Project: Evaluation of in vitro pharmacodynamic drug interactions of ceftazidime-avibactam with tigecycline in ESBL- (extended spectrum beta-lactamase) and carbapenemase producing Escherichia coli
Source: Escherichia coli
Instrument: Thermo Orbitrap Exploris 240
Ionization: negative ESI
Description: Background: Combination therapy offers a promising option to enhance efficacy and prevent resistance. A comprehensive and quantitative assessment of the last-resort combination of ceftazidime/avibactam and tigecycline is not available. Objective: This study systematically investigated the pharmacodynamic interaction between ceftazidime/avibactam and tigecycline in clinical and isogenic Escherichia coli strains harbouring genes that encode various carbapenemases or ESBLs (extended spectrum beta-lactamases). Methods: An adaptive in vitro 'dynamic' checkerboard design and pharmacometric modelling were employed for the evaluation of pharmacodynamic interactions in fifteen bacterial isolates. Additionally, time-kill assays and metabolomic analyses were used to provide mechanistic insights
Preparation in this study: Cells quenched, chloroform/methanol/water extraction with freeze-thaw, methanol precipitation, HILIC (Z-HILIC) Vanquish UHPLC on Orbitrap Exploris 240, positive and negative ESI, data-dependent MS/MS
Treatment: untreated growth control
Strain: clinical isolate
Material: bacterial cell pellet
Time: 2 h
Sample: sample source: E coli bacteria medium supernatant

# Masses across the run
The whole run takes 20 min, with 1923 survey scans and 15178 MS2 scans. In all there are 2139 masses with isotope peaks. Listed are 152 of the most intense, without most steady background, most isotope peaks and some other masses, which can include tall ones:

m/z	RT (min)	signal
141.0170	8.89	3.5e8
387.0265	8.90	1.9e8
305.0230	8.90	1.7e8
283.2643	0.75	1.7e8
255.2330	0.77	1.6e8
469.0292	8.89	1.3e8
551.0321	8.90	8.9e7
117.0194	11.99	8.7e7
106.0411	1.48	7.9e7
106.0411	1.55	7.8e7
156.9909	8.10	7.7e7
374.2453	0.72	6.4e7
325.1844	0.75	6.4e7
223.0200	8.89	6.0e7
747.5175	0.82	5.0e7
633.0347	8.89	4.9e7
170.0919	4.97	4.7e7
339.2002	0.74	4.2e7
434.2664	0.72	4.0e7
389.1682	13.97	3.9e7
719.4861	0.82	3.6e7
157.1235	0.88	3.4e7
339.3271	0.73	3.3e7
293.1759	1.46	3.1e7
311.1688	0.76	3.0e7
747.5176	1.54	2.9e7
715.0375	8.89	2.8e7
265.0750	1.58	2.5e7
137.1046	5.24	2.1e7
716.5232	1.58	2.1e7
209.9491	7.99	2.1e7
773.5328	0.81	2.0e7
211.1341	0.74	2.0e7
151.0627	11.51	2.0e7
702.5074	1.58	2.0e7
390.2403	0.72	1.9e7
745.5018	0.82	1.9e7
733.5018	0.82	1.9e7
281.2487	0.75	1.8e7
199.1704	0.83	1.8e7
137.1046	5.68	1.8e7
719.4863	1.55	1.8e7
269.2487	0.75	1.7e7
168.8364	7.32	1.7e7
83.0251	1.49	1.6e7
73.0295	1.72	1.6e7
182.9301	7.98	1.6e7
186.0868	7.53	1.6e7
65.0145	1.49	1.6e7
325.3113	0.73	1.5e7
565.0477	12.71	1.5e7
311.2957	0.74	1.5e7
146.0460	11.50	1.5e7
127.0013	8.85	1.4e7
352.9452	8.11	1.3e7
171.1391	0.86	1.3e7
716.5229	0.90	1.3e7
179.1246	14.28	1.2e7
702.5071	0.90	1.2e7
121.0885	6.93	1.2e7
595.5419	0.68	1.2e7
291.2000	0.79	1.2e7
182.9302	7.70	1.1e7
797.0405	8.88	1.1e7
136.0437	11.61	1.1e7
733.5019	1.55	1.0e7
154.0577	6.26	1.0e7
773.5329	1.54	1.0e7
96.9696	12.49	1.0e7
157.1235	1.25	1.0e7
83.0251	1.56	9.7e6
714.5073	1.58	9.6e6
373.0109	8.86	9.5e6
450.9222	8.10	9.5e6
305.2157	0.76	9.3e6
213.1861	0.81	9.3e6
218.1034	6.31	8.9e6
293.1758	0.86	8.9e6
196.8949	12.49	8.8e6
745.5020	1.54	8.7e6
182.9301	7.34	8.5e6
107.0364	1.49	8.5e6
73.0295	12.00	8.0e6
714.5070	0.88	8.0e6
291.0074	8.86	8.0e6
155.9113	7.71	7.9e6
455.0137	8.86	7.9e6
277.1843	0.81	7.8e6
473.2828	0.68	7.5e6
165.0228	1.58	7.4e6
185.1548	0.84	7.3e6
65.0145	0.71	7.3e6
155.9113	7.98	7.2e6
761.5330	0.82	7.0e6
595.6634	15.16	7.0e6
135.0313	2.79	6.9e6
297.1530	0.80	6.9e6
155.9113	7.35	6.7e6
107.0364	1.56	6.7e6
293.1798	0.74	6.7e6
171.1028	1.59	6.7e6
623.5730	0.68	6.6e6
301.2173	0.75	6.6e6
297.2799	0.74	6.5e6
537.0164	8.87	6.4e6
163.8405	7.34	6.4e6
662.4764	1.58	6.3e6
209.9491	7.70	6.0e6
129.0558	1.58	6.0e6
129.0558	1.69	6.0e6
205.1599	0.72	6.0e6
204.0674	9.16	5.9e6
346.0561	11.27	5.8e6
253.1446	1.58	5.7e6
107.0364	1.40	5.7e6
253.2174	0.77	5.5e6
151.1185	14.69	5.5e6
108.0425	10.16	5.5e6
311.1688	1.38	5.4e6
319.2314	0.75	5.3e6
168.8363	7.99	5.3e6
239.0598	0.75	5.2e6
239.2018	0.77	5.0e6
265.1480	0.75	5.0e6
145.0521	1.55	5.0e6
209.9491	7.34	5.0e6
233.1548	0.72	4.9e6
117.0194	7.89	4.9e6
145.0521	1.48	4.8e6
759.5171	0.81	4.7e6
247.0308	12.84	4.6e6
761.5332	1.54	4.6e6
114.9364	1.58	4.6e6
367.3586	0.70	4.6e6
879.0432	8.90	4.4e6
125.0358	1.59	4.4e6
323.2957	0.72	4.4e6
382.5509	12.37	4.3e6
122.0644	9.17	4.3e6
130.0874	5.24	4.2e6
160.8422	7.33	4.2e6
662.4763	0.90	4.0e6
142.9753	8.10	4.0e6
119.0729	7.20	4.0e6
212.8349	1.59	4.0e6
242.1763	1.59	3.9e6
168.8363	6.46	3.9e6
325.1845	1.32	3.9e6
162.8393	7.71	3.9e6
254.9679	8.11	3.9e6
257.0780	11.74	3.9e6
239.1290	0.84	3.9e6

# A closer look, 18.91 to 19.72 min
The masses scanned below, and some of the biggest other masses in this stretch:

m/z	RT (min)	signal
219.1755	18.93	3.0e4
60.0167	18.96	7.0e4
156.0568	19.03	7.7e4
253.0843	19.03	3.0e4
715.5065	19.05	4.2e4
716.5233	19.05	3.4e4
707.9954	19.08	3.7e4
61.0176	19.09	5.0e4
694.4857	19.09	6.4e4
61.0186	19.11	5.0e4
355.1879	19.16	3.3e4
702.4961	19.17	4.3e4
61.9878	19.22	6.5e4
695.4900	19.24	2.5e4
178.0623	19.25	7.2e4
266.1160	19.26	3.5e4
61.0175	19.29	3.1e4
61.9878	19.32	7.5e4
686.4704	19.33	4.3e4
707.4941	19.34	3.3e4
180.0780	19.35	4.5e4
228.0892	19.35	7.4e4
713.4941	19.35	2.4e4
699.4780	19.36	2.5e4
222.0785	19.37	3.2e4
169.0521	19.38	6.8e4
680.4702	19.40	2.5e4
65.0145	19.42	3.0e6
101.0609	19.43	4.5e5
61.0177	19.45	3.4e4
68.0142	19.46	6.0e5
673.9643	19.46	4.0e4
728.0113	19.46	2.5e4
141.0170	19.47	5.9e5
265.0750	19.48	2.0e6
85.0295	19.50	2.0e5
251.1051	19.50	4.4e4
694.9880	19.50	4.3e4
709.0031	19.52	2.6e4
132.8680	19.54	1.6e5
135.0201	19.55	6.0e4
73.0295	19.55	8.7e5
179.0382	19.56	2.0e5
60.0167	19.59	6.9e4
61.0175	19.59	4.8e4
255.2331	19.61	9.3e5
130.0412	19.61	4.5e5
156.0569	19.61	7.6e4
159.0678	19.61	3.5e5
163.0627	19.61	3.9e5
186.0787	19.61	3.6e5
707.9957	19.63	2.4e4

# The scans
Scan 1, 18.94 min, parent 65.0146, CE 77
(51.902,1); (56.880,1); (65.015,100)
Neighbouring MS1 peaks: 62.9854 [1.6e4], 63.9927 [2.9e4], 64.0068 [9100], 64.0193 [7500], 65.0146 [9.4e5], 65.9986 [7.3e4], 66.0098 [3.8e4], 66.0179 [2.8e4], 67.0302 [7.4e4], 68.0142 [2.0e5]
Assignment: Composition C3HN2-; not identified further. A better scan would help confirm this.

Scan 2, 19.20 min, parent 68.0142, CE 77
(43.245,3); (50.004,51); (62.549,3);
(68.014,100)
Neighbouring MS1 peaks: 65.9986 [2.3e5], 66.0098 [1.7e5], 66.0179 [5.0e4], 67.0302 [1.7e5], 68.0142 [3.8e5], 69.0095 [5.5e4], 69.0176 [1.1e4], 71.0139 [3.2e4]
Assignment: Ion C3H2NO-, likely [M-H]- of C3H3NO; structure open. A better scan would help confirm this. Confidence 0.84.
Annotated peaks:
- 68.014: C3H2NO- (precursor)
- 50.004: C3N- (H2O lost)

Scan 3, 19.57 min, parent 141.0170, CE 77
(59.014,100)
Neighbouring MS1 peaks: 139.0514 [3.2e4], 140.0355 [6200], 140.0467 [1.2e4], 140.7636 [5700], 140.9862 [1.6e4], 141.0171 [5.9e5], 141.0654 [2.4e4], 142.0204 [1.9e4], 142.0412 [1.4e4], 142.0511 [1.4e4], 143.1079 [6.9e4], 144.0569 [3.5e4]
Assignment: Tentative composition C4H6NaO4-. This ion alone may not settle the call. Confidence 0.66.
Annotated peaks:
- 59.014: C2H3O2- (C2H3NaO2 lost)

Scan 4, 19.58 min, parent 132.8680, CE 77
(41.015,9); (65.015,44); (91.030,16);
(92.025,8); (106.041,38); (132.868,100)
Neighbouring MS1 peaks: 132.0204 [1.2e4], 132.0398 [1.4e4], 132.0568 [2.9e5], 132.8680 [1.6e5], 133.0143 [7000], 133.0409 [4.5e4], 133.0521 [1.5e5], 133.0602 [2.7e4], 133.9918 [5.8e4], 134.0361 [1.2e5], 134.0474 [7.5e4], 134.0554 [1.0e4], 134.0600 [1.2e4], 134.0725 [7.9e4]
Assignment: Not annotated. The spectrum may be mixed.

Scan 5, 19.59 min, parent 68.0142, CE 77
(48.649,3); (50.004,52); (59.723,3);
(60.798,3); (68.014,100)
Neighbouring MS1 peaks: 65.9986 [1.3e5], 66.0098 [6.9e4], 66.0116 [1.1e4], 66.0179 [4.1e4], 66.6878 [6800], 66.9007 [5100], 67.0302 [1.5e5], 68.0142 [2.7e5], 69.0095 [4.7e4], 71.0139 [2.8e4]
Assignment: Ion C3H2NO-, likely [M-H]- of C3H3NO; structure open. A better scan would help confirm this. Confidence 0.85.
Annotated peaks:
- 68.014: C3H2NO- (precursor)
- 50.004: C3N- (H2O lost)

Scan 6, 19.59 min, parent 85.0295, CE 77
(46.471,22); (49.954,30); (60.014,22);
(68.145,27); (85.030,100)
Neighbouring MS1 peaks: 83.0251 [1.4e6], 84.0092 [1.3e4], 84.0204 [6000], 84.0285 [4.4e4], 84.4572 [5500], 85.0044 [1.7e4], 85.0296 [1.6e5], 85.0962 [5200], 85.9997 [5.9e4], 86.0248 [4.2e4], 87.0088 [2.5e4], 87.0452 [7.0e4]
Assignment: Tentative composition C4H5O2-. A better scan would help confirm this. Much of the strong signal is not assigned to this ion.

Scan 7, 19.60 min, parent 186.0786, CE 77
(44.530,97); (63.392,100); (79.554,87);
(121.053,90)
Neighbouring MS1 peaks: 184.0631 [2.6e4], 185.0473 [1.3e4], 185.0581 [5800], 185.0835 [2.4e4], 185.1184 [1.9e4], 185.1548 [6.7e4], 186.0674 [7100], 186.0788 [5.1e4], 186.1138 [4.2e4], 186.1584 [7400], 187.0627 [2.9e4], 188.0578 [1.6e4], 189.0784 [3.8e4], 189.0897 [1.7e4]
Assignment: Composition C9H8N5-; not identified further. A better scan would help confirm this. Much of the strong signal is not assigned to this ion. The spectrum may be mixed.

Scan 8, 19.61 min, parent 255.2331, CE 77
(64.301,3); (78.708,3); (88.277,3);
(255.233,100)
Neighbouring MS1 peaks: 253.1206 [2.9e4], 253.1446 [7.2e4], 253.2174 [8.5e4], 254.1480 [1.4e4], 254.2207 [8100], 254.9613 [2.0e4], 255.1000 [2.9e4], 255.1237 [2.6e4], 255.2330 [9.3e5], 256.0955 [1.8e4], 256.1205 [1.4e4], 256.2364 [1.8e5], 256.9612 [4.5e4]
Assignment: Composition C16H31O2-; not identified further. A better scan would help confirm this.

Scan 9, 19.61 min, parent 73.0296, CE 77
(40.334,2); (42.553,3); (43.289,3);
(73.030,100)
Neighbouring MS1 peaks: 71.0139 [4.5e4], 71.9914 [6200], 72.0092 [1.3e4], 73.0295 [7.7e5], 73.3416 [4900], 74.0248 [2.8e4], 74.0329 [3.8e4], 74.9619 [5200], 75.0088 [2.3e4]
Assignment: Composition C3H5O2-; not identified further. A better scan would help confirm this.

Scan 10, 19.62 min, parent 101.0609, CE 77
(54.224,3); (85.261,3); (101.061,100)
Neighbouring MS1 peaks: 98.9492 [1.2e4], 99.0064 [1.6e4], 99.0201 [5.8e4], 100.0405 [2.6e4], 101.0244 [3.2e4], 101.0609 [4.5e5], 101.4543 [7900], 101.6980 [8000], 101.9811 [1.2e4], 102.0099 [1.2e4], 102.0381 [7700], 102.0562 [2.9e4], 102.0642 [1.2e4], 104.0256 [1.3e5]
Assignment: Tentative composition C5H9O2-. A better scan would help confirm this.

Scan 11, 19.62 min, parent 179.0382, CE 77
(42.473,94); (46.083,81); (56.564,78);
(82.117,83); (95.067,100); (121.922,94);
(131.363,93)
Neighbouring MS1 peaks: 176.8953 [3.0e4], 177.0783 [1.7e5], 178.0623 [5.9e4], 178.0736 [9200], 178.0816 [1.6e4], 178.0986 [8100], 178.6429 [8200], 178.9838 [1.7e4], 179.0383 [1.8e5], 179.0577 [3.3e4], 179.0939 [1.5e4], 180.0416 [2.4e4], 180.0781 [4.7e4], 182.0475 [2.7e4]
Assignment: Composition C6H11O4S-; not identified further. A better scan would help confirm this. Much of the strong signal is not assigned to this ion.

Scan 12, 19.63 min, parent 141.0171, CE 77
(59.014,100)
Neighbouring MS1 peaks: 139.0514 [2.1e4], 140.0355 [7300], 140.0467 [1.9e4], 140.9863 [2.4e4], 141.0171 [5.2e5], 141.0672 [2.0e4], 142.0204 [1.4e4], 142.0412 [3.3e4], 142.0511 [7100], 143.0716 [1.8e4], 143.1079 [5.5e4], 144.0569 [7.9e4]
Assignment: Tentative composition C4H6NaO4-. This ion alone may not settle the call. Confidence 0.86.
Annotated peaks:
- 59.014: C2H3O2- (C2H3NaO2 lost)

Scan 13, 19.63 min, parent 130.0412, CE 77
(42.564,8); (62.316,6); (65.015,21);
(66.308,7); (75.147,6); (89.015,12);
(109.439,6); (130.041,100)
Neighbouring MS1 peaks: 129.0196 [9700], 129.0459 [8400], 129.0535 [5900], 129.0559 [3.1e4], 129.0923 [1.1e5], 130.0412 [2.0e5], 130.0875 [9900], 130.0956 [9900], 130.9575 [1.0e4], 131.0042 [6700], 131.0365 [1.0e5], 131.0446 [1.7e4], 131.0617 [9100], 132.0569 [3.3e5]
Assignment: Ion C7H4N3-, likely [M-H]- of C7H5N3; structure open.

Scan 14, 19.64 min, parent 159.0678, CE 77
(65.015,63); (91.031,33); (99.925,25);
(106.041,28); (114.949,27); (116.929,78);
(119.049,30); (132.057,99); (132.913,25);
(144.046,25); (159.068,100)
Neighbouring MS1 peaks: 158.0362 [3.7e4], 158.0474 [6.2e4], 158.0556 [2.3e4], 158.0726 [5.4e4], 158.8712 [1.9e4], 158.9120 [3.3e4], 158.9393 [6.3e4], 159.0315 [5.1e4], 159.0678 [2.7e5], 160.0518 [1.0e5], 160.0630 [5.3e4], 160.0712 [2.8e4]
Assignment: Ion C8H7N4-, likely [M-H]- of C8H8N4; structure open. Confidence 0.74.
Annotated peaks:
- 159.068: C8H7N4- (precursor)
- 132.057: C7H6N3- (HCN lost)
- 119.049: C6H5N3-•
- 106.041: C5H4N3- (C3H3N lost)
- 91.031: C5H3N2- (C3H4N2 lost)
- 65.015: C3HN2- (C5H6N2 lost)

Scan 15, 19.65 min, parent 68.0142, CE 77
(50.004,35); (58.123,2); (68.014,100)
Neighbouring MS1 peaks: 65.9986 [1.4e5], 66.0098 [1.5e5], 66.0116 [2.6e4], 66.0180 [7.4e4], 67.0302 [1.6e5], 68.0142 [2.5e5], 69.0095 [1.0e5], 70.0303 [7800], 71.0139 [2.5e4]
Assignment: Ion C3H2NO-, likely [M-H]- of C3H3NO; structure open. A better scan would help confirm this. Confidence 0.84.
Annotated peaks:
- 68.014: C3H2NO- (precursor)
- 50.004: C3N- (H2O lost)

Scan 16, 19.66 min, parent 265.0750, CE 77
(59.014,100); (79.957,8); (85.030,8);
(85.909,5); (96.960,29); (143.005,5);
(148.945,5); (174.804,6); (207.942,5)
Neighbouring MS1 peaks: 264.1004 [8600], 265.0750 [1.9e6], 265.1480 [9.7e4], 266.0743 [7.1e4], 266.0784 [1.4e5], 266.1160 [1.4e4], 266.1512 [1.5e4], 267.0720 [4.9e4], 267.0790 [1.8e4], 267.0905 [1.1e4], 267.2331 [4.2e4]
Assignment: Ion C10H17O6S-, likely [M-H]- of C10H18O6S; structure open. A better scan would help confirm this. Confidence 0.72.
Annotated peaks:
- 96.960: HO4S- (C10H16O2 lost)
- 85.030: C4H5O2- (C6H12O4S lost)
- 59.014: C2H3O2-

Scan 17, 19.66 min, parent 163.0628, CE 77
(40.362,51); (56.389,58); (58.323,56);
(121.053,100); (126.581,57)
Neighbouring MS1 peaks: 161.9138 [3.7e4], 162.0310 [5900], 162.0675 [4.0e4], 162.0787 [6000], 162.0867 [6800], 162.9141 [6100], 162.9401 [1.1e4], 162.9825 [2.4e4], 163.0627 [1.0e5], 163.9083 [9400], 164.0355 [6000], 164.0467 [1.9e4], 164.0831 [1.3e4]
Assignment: Composition C7H7N4O-; not identified further. A better scan would help confirm this. Much of the strong signal is not assigned to this ion.

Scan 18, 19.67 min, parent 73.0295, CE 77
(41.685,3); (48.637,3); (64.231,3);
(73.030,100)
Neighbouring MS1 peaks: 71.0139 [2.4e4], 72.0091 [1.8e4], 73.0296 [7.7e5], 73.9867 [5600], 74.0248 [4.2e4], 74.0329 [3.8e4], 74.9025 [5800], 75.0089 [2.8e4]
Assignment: Tentative composition C3H5O2-. A better scan would help confirm this.

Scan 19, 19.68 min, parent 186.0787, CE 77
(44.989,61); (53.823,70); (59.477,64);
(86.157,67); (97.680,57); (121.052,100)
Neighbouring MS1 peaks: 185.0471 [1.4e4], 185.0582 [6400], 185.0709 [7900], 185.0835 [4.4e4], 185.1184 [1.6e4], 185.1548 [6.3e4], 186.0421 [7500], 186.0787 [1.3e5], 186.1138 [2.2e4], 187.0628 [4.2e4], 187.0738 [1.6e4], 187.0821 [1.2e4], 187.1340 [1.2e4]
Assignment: Composition C9H8N5-; not identified further. A better scan would help confirm this. Much of the strong signal is not assigned to this ion.

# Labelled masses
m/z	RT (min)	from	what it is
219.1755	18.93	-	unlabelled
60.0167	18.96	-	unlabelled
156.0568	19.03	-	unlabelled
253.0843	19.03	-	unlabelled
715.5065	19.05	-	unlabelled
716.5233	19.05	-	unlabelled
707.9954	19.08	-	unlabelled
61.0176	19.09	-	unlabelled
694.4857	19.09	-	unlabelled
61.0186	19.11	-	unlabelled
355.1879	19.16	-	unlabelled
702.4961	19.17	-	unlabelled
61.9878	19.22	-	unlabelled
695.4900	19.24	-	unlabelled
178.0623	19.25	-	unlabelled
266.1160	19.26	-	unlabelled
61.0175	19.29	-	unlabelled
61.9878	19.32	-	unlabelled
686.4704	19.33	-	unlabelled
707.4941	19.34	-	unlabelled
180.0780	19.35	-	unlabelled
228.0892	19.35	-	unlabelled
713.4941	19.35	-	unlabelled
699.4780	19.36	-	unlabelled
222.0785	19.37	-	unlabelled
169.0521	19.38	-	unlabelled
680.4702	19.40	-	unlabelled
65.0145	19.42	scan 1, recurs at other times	probably C3HN2- (perhaps background, or a peak's tail)
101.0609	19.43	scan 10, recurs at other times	tentatively C5H9O2- (perhaps background, or a peak's tail)
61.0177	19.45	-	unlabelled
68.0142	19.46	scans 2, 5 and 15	probably C3H3NO [M-H]-
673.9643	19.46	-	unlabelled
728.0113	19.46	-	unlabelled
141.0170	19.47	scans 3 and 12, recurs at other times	tentatively C4H6NaO4- (perhaps background, or a peak's tail)
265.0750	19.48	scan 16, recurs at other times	probably C10H18O6S [M-H]- (perhaps background, or a peak's tail)
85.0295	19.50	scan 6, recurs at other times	tentatively C4H5O2- (the spectrum may be mixed) (perhaps background, or a peak's tail)
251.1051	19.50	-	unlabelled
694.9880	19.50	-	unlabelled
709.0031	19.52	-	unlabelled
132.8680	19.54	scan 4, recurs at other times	unlabelled (perhaps background, or a peak's tail)
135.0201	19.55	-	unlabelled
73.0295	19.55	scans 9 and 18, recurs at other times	probably C3H5O2- (perhaps background, or a peak's tail)
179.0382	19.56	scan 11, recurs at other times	probably C6H11O4S- (the spectrum may be mixed) (perhaps background, or a peak's tail)
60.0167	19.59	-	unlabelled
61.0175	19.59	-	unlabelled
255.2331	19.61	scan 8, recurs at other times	probably C16H31O2- (perhaps background, or a peak's tail)
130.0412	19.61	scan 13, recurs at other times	probably C7H5N3 [M-H]- (perhaps background, or a peak's tail)
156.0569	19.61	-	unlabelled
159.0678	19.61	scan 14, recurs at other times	probably C8H8N4 [M-H]- (perhaps background, or a peak's tail)
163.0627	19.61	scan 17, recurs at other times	probably C7H7N4O- (the spectrum may be mixed) (perhaps background, or a peak's tail)
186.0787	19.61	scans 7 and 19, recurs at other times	probably C9H8N5- (the spectrum may be mixed) (perhaps background, or a peak's tail)
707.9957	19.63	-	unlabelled